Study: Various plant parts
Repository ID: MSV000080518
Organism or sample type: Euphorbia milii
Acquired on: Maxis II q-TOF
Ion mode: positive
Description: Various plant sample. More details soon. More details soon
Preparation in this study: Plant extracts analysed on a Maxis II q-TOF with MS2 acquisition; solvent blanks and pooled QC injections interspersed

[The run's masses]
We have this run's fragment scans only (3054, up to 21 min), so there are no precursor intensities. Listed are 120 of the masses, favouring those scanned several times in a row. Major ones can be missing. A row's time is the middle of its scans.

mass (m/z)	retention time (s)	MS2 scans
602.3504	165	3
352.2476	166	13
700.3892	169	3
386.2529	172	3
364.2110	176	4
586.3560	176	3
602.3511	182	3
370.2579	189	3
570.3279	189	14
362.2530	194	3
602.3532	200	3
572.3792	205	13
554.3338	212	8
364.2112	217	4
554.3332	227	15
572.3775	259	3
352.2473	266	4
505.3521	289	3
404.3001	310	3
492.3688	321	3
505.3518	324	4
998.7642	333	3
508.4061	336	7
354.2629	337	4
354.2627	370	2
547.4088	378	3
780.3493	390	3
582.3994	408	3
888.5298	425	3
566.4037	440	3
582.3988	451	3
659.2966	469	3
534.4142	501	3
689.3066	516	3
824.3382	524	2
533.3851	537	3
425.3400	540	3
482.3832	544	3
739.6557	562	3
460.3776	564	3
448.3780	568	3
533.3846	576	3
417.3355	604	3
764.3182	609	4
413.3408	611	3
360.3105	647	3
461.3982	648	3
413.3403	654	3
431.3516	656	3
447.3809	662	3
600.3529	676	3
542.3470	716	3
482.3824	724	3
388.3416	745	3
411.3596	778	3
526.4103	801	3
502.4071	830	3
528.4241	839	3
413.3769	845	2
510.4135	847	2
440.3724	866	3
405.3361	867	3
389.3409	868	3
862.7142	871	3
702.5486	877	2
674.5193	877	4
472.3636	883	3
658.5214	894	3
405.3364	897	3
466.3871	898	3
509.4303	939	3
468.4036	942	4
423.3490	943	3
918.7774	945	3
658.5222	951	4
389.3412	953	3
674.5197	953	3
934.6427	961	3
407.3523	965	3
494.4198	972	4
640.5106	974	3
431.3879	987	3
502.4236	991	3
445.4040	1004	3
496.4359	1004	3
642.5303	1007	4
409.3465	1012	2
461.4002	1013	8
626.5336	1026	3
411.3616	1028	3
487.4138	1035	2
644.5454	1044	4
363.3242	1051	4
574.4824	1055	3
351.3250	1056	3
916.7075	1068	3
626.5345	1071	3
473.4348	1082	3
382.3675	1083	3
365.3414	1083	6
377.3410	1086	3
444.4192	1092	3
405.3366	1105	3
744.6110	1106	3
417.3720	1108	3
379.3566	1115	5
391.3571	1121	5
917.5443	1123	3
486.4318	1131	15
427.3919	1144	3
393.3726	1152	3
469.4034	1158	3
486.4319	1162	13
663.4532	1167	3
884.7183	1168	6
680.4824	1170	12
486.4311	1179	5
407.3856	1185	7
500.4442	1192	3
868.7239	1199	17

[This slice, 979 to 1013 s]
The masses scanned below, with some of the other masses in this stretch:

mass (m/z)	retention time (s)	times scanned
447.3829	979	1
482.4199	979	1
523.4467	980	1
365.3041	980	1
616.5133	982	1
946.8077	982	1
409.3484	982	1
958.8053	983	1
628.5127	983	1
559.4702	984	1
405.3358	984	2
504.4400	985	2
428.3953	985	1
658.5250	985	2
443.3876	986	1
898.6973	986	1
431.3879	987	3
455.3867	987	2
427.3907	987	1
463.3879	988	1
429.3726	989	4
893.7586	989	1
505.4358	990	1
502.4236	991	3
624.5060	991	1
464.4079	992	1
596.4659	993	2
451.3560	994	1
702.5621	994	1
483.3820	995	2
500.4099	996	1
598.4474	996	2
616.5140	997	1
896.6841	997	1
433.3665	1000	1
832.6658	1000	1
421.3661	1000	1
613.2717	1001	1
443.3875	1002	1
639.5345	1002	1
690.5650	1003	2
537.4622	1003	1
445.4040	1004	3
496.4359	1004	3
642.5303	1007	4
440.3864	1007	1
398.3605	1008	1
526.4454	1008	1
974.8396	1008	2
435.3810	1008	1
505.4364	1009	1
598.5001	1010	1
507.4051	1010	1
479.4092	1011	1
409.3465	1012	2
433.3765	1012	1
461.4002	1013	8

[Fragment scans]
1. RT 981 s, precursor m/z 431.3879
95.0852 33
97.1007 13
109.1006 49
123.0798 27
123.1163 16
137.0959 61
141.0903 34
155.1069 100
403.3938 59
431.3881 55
Tentative composition C29H51O2+. (p = 0.65).
Fragment ions:
  431.3881 precursor
  403.3938 C28H51O+ loss of CO
  155.1069 C9H15O2+
  141.0903 C8H13O2+
  137.0959 C9H13O+
  123.1163 C9H15+
  123.0798 C8H11O+
  109.1006 C8H13+
  97.1007 C7H13+
  95.0852 C7H11+

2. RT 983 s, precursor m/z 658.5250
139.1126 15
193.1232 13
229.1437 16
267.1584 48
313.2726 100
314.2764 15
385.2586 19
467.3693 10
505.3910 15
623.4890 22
Tentative composition C37H72NO8+.
Fragment ions:
  623.4890 C37H67O7+ loss of H2O + NH3
  467.3693 C28H51O5+ loss of C9H21NO3
  385.2586 C21H37O6+
  313.2726 C19H37O3+
  267.1584 C15H23O4+
  229.1437 C12H21O4+
  193.1232 C12H17O2+
  139.1126 C9H15O+

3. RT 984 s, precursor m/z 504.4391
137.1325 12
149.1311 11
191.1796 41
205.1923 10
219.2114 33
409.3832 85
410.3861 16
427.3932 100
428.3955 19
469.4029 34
Likely formula C32H54O3 ([M+NH4]+, ion C32H58NO3+). (p = 0.99).
Fragment ions:
  469.4029 C32H53O2+ loss of H2O + NH3
  427.3932 C30H51O+ loss of C2H7NO2
  409.3832 C30H49+
  219.2114 C16H27+
  205.1923 C15H25+
  191.1796 C14H23+
  137.1325 C10H17+

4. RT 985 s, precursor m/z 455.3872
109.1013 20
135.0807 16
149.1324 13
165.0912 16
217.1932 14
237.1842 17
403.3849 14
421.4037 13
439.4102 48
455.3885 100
Ion formula C31H51O2+; adduct and structure open. This scan alone may not settle the call. (p = 0.98).
Fragment ions:
  455.3885 precursor
  237.1842 C15H25O2+
  217.1932 C16H25+
  165.0912 C10H13O2+
  135.0807 C9H11O+
  109.1013 C8H13+

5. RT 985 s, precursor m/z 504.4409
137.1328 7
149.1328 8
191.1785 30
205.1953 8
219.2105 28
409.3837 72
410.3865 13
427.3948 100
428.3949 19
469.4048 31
Likely formula C32H54O3 ([M+NH4]+, ion C32H58NO3+). (p = 0.99).
Fragment ions:
  469.4048 C32H53O2+ loss of H2O + NH3
  427.3948 C30H51O+ loss of C2H7NO2
  409.3837 C30H49+
  219.2105 C16H27+
  205.1953 C15H25+
  191.1785 C14H23+
  137.1328 C10H17+

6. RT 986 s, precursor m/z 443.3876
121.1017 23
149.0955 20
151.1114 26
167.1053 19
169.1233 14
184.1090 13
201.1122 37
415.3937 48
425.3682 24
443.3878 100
Tentative composition C30H51O2+. (p = 0.79).
Fragment ions:
  443.3878 precursor
  415.3937 C29H51O+ loss of CO
  169.1233 C10H17O2+
  167.1053 C10H15O2+
  151.1114 C10H15O+
  149.0955 C10H13O+

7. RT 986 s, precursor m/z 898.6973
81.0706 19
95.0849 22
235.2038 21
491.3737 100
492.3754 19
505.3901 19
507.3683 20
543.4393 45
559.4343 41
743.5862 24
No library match. Formula: undetermined. Fragments with one fitting formula: 81.0706 C6H9+.

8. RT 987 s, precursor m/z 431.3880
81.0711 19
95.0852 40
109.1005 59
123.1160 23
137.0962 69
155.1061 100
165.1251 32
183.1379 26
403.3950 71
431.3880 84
The ion is best explained as C29H51O2+.
Fragment ions:
  431.3880 precursor
  403.3950 C28H51O+ loss of CO
  183.1379 C11H19O2+
  165.1251 C11H17O+
  155.1061 C9H15O2+
  137.0962 C9H13O+
  123.1160 C9H15+
  109.1005 C8H13+
  95.0852 C7H11+
  81.0711 C6H9+

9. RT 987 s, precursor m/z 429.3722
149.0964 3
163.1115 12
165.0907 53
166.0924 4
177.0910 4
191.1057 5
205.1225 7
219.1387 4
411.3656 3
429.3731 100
Ion formula C29H49O2+; adduct and structure open. (p = 0.99).
Candidates, with the chance of each:
  12% Cc1c(C)c2c(c(C)c1O)C=CC(C)(CCCC(C)CCCC(C)CCCC(C)C)O2 as [M+H]+
  9% Tocopherylquinone, CC1=C(C)C(=O)C(CCC(C)(O)CCCC(C)CCCC(C)CCCC(C)C)=C(C)C1=O as [M+H-H2O]+
  4% Cc1c(C)c2c(c(C)c1O)CCC(C)(CCCC(C)CCCC(C)CCCC(C)(C)O)O2 as [M+H-H2O]+
  3% 13-hydroxy-alpha-tocopherol, Cc1c(C)c2c(c(C)c1O)CCC(C)(CCCC(C)CCCC(C)CCCC(C)CO)O2 as [M+H-H2O]+
  72% other
Fragment ions:
  429.3731 precursor
  411.3656 C29H47O+ loss of H2O
  219.1387 C14H19O2+
  205.1225 C13H17O2+
  191.1057 C12H15O2+
  177.0910 C11H13O2+
  165.0907 C10H13O2+
  163.1115 C11H15O+
  149.0964 C10H13O+

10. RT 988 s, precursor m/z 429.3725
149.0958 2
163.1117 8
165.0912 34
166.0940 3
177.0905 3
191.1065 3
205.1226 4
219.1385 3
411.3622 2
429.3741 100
Ion formula C29H49O2+; adduct and structure open. (p = 0.99). Class: Prenol lipids.
Fragment ions:
  429.3741 precursor
  411.3622 C29H47O+ loss of H2O
  219.1385 C14H19O2+
  205.1226 C13H17O2+
  191.1065 C12H15O2+
  177.0905 C11H13O2+
  165.0912 C10H13O2+
  163.1117 C11H15O+
  149.0958 C10H13O+

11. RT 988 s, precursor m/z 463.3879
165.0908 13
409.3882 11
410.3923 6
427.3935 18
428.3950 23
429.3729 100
Tentative composition C31H52NaO+. Another ion of the same compound would help confirm this. Some main peaks are unassigned, so the spectrum may be mixed.

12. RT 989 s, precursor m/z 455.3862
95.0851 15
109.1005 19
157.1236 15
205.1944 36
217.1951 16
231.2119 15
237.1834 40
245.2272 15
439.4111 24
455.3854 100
Ion formula C31H51O2+; adduct and structure open. (p = 1.00).
Fragment ions:
  455.3854 precursor
  245.2272 C18H29+
  237.1834 C15H25O2+
  231.2119 C17H27+
  217.1951 C16H25+
  205.1944 C15H25+
  157.1236 C9H17O2+
  109.1005 C8H13+
  95.0851 C7H11+

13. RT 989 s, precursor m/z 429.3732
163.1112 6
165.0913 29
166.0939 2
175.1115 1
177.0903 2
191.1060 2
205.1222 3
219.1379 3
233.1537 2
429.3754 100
Ion formula C29H49O2+; adduct and structure open. (p = 0.98).
Candidates for C29H48O2 [M+H]+, with the chance of each:
  26% Cc1c(C)c2c(c(C)c1O)CCC(C)(C=CCC(C)CCCC(C)CCCC(C)C)O2
  74% other
Fragment ions:
  429.3754 precursor
  233.1537 C15H21O2+ loss of C14H28
  219.1379 C14H19O2+
  205.1222 C13H17O2+
  191.1060 C12H15O2+
  177.0903 C11H13O2+
  175.1115 C12H15O+
  165.0913 C10H13O2+
  163.1112 C11H15O+

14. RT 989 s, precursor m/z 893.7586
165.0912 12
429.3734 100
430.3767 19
Ion formula C58H101O6+; adduct and structure open. (p = 0.97).
Fragment ions:
  429.3734 C29H49O2+
  165.0912 C10H13O2+

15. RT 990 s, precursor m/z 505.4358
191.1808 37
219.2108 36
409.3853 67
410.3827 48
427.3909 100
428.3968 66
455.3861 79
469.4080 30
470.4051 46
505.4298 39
C31H57N2O3+ fits the precursor's mass; [M+H]+ of C31H56N2O3. Structure not assigned.
Fragment ions:
  505.4298 precursor
  409.3853 C30H49+
  219.2108 C16H27+
  191.1808 C14H23+

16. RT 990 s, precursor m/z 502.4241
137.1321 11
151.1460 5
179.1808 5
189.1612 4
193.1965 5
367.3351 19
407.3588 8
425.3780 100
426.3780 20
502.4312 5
Likely formula C32H52O3 ([M+NH4]+, ion C32H56NO3+). (p = 0.94). Class: Prenol lipids.
Fragment ions:
  425.3780 C30H49O+ loss of C2H7NO2
  367.3351 C27H43+ loss of C5H13NO3
  193.1965 C14H25+
  189.1612 C14H21+
  179.1808 C13H23+
  151.1460 C11H19+
  137.1321 C10H17+

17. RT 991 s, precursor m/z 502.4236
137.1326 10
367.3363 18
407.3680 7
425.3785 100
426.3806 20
Likely formula C32H52O3 ([M+NH4]+, ion C32H56NO3+). (p = 0.96). Class: Prenol lipids.
Fragment ions:
  425.3785 C30H49O+ loss of C2H7NO2
  407.3680 C30H47+
  367.3363 C27H43+ loss of C5H13NO3
  137.1326 C10H17+

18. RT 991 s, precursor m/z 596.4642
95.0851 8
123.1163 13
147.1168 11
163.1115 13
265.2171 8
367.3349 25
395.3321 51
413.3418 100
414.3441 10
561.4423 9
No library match. Tentative formulas, best first: C38H62NO4+, score 0.45.

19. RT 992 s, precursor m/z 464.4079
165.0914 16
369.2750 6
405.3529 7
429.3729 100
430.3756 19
Tentative composition C29H54NO3+. Another ion of the same compound would help confirm this. (p = 0.73).
Fragment ions:
  429.3729 C29H49O2+ loss of H2O + NH3
  165.0914 C10H13O2+

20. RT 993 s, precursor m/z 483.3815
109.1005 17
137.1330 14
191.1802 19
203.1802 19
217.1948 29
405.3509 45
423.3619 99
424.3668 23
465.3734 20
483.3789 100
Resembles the [M+H-H2O]+ spectrum of 4,5,9,9,13,20,20-heptamethyl-24-oxahexacyclo[17.3.2.0<1,18>.0<4,17>.0<5,14>.0< 8,13>]tetracos-10-yl acetate (CC(=O)OC1CCC2(C)C(CCC3(C)C2CCC2C4C5OCC4(CCC5(C)C)CCC23C)C1(C)C, m/z 467.3884); the precursor differs by +O. Ion formula C32H51O3+. The scaffold is a hypothesis.
Fragment ions:
  483.3789 precursor
  423.3619 C30H47O+ loss of C2H4O2
  217.1948 C16H25+
  203.1802 C15H23+
  191.1802 C14H23+
  137.1330 C10H17+
  109.1005 C8H13+

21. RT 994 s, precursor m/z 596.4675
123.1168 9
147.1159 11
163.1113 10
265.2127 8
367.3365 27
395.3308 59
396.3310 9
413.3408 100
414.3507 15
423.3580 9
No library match. Tentative formulas, best first: C38H62NO4+, score 0.60. Under C38H62NO4+: peaks explained: 423.3580 C30H47O+, 413.3408 C28H45O2+, 395.3308 C28H43O+, 367.3365 C27H43+, 265.2127 C17H29O2+, 163.1113 C11H15O+, 147.1159 C11H15+, 123.1168 C9H15+.

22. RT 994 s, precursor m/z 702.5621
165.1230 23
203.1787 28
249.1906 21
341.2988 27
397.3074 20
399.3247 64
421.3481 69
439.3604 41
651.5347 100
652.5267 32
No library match. Formula: undetermined.

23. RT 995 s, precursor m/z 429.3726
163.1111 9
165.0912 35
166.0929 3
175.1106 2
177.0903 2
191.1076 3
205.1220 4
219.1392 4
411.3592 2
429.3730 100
Ion formula C29H49O2+; adduct and structure open. (p = 0.99). Class: Prenol lipids.
Candidates for C29H48O2 [M+H]+, with the chance of each:
  27% Cc1c(C)c2c(c(C)c1O)C=CC(C)(CCCC(C)CCCC(C)CCCC(C)C)O2
  4% C=C(C)C(CCC(C)CCCC(C)C)CCC1(C)CCc2c(C)c(O)c(C)c(C)c2O1
  69% other
Fragment ions:
  429.3730 precursor
  411.3592 C29H47O+ loss of H2O
  219.1392 C14H19O2+
  205.1220 C13H17O2+
  191.1076 C12H15O2+
  177.0903 C11H13O2+
  175.1106 C12H15O+
  165.0912 C10H13O2+
  163.1111 C11H15O+

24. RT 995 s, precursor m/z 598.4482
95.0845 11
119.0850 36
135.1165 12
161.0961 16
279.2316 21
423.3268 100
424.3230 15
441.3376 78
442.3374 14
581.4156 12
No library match. Formula: undetermined.

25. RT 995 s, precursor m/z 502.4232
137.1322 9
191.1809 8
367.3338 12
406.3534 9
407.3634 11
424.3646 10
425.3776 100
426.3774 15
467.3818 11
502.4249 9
Likely formula C32H52O3 ([M+NH4]+, ion C32H56NO3+). (p = 0.93).
Fragment ions:
  502.4249 precursor
  467.3818 C32H51O2+ loss of H2O + NH3
  425.3776 C30H49O+ loss of C2H7NO2
  407.3634 C30H47+
  367.3338 C27H43+ loss of C5H13NO3
  191.1809 C14H23+
  137.1322 C10H17+

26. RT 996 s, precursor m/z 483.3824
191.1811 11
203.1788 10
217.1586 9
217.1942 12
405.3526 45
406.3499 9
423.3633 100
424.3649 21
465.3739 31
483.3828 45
Ion formula C32H51O3+; adduct and structure open. (p = 1.00). Class: Prenol lipids.
Fragment ions:
  483.3828 precursor
  465.3739 C32H49O2+ loss of H2O
  423.3633 C30H47O+ loss of C2H4O2
  405.3526 C30H45+ loss of C2H6O3
  217.1942 C16H25+
  217.1586 C15H21O+
  203.1788 C15H23+
  191.1811 C14H23+

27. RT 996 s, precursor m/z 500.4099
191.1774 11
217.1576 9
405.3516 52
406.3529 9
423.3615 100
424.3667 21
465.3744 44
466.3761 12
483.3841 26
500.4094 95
Likely formula C32H50O3 ([M+NH4]+, ion C32H54NO3+). (p = 0.97).
Fragment ions:
  500.4094 precursor
  483.3841 C32H51O3+ loss of NH3
  465.3744 C32H49O2+ loss of H2O + NH3
  423.3615 C30H47O+ loss of C2H7NO2
  405.3516 C30H45+
  217.1576 C15H21O+
  191.1774 C14H23+

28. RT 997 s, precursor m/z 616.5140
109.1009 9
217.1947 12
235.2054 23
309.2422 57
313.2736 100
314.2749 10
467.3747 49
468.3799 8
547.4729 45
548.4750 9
Tentative composition C35H70NO7+.
Fragment ions:
  313.2736 C19H37O3+
  309.2422 C19H33O3+
  235.2054 C16H27O+
  217.1947 C16H25+
  109.1009 C8H13+

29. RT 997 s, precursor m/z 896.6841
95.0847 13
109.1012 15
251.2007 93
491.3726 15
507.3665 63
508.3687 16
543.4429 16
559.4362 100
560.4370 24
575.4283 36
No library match. Formula: undetermined.

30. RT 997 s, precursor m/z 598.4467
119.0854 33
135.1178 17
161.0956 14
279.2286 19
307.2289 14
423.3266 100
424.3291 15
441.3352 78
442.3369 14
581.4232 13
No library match. Formula: undetermined. Mass differences fit NH3 to 581.4232. Fragments with one fitting formula: 135.1178 C10H15+.

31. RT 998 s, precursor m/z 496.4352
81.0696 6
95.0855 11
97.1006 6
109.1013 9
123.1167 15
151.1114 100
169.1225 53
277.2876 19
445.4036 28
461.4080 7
Likely formula C30H54O4 ([M+NH4]+, ion C30H58NO4+). (p = 0.87).
Fragment ions:
  277.2876 C20H37+
  169.1225 C10H17O2+
  151.1114 C10H15O+
  123.1167 C9H15+
  109.1013 C8H13+
  97.1006 C7H13+
  95.0855 C7H11+
  81.0696 C6H9+

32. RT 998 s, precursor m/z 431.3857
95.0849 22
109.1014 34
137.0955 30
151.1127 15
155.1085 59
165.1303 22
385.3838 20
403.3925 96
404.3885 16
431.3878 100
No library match. Formula: undetermined. Mass differences fit CO to 403.3925.

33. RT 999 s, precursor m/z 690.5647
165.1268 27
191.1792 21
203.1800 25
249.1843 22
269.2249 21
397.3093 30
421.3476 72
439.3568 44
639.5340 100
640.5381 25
Likely formula C42H72O6 ([M+NH4]+, ion C42H76NO6+). (p = 0.93).
Fragment ions:
  421.3476 C23H49O6+
  269.2249 C20H29+
  249.1843 C16H25O2+
  203.1800 C15H23+
  191.1792 C14H23+
  165.1268 C11H17O+

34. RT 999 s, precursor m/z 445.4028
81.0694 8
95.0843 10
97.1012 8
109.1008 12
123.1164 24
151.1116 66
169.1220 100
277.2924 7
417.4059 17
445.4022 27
Tentative composition C30H53O2+. (p = 0.65).
Fragment ions:
  445.4022 precursor
  417.4059 C29H53O+ loss of CO
  169.1220 C10H17O2+
  151.1116 C10H15O+
  123.1164 C9H15+
  109.1008 C8H13+
  97.1012 C7H13+
  95.0843 C7H11+
  81.0694 C6H9+

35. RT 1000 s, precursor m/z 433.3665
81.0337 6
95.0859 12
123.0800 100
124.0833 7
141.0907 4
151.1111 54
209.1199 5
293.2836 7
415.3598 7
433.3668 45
Precursor ion composition C28H49O3+; no structure assigned.
Fragment ions:
  433.3668 precursor
  415.3598 C28H47O2+ loss of H2O
  293.2836 C20H37O+ loss of C8H12O2
  151.1111 C10H15O+
  141.0907 C8H13O2+
  123.0800 C8H11O+
  95.0859 C7H11+
  81.0337 C5H5O+

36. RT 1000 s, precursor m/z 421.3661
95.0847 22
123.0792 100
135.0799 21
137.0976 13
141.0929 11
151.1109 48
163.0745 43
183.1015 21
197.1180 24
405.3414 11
Tentative composition C27H49O3+. (p = 0.66).
Fragment ions:
  197.1180 C11H17O3+
  183.1015 C10H15O3+
  163.0745 C10H11O2+
  151.1109 C10H15O+
  137.0976 C9H13O+
  135.0799 C9H11O+
  123.0792 C8H11O+
  95.0847 C7H11+

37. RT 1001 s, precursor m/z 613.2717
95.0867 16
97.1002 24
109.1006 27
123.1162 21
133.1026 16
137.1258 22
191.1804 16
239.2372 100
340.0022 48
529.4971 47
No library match. Formula: undetermined. Fragments with one fitting formula: 97.1002 C7H13+, 95.0867 C7H11+.

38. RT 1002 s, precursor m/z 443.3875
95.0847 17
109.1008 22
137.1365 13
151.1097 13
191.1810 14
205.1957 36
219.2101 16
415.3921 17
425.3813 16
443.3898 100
Elutes with scan 31, and together they fit one molecule, C30H54O4, as [M+NH4]+ there and [M+H-2H2O]+ here. The ion is then C30H51O2+.
Candidates for C30H50O2 [M+H]+, with the chance of each:
  6% Friedelin 3,4-lactone, CC1OC(=O)CCC2C1(C)CCC1C2(C)CCC2(C)C3CC(C)(C)CCC3(C)CCC12C
  5% CC1C(=O)OCCC2C1(C)CCC1C2(C)CCC2(C)C3CC(C)(C)CCC3(C)CCC12C
  89% other
Fragment ions:
  443.3898 precursor
  425.3813 C30H49O+ loss of H2O
  415.3921 C29H51O+ loss of CO
  219.2101 C16H27+
  205.1957 C15H25+
  191.1810 C14H23+
  151.1097 C10H15O+
  109.1008 C8H13+
  95.0847 C7H11+

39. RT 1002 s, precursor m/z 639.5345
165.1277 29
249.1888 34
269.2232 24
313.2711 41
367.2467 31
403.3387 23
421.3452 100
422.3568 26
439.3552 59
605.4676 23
Tentative composition C37H71N2O6+. Another ion of the same compound would help confirm this. (p = 0.70).
Fragment ions:
  439.3552 C25H47N2O4+
  421.3452 C25H45N2O3+
  403.3387 C23H47O5+
  367.2467 C21H35O5+
  313.2711 C19H37O3+
  165.1277 C11H17O+

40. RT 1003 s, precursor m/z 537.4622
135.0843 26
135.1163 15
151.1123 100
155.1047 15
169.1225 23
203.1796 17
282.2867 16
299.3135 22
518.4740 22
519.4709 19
Ion formula C32H61N2O4+; adduct and structure open. Another ion of the same compound would help confirm this. (p = 0.95).
Fragment ions:
  203.1796 C15H23+
  169.1225 C10H17O2+
  155.1047 C9H15O2+
  151.1123 C10H15O+
  135.1163 C10H15+

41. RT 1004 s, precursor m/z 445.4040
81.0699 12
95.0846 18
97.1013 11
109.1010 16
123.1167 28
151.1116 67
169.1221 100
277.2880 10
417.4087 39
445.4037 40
Tentative composition C30H53O2+. (p = 0.65).
Fragment ions:
  445.4037 precursor
  417.4087 C29H53O+ loss of CO
  277.2880 C20H37+ loss of C10H16O2
  169.1221 C10H17O2+
  151.1116 C10H15O+
  123.1167 C9H15+
  109.1010 C8H13+
  97.1013 C7H13+
  95.0846 C7H11+
  81.0699 C6H9+

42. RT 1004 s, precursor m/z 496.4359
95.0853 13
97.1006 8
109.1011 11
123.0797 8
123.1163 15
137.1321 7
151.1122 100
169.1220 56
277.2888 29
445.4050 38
Likely formula C30H54O4 ([M+NH4]+, ion C30H58NO4+). (p = 0.88).
Fragment ions:
  277.2888 C20H37+
  169.1220 C10H17O2+
  151.1122 C10H15O+
  137.1321 C10H17+
  123.1163 C9H15+
  123.0797 C8H11O+
  109.1011 C8H13+
  97.1006 C7H13+
  95.0853 C7H11+

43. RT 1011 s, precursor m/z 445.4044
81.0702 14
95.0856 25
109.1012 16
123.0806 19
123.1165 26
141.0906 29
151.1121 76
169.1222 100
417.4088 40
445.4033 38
Tentative composition C30H53O2+. (p = 0.65).
Fragment ions:
  445.4033 precursor
  417.4088 C29H53O+ loss of CO
  169.1222 C10H17O2+
  151.1121 C10H15O+
  141.0906 C8H13O2+
  123.1165 C9H15+
  123.0806 C8H11O+
  109.1012 C8H13+
  95.0856 C7H11+
  81.0702 C6H9+

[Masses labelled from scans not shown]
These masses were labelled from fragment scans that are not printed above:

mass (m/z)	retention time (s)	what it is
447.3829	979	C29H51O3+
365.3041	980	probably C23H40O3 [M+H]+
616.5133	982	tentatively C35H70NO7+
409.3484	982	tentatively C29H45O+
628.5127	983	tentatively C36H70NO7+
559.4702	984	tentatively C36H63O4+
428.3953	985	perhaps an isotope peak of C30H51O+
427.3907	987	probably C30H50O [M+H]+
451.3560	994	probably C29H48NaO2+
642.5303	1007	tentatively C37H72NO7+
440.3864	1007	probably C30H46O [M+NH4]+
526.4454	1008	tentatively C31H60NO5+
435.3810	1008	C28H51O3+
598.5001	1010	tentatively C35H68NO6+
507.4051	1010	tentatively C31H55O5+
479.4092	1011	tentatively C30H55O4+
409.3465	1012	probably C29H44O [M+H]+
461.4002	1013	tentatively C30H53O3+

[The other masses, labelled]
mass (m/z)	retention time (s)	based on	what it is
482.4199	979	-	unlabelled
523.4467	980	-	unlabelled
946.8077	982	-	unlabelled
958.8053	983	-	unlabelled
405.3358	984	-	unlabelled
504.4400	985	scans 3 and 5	probably C32H54O3 [M+NH4]+
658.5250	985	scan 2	tentatively C37H72NO8+
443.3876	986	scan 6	tentatively C30H51O2+
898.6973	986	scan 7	unlabelled
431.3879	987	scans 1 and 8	tentatively C29H51O2+
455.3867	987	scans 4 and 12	probably C31H51O2+
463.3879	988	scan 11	tentatively C31H52NaO+ (the spectrum may be mixed)
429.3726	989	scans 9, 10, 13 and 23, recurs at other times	C29H49O2+ (perhaps background, or a peak's tail)
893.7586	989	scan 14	C58H101O6+
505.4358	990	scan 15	probably C31H56N2O3 [M+H]+
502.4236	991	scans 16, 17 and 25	probably C32H52O3 [M+NH4]+
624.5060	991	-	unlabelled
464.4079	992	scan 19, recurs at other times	tentatively C29H54NO3+ (perhaps background, or a peak's tail)
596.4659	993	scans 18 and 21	unlabelled
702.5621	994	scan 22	unlabelled
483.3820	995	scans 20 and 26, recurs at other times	C32H51O3+ (perhaps background, or a peak's tail)
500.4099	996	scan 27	probably C32H50O3 [M+NH4]+
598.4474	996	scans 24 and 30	unlabelled
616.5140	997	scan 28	tentatively C35H70NO7+
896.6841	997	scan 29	unlabelled
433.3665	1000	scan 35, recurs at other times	C28H49O3+ (perhaps background, or a peak's tail)
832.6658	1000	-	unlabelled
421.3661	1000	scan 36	tentatively C27H49O3+
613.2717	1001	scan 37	unlabelled
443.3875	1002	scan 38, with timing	probably [M+H-2H2O]+ of the molecule that gives 496.4359 (C30H54O4)
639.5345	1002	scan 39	tentatively C37H71N2O6+
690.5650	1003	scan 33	probably C42H72O6 [M+NH4]+
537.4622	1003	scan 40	probably C32H61N2O4+
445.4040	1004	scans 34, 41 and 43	tentatively C30H53O2+
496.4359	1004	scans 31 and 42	probably C30H54O4 [M+NH4]+
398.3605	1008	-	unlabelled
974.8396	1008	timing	probably [2M+NH4]+ of the molecule that gives 496.4359 (C30H54O4)
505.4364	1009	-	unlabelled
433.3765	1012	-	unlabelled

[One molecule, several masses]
- At 1004 s, 3 masses probably come from one molecule, C30H54O4: 496.4359 [M+NH4]+, 443.3875 [M+H-2H2O]+ and 974.8396 [2M+NH4]+.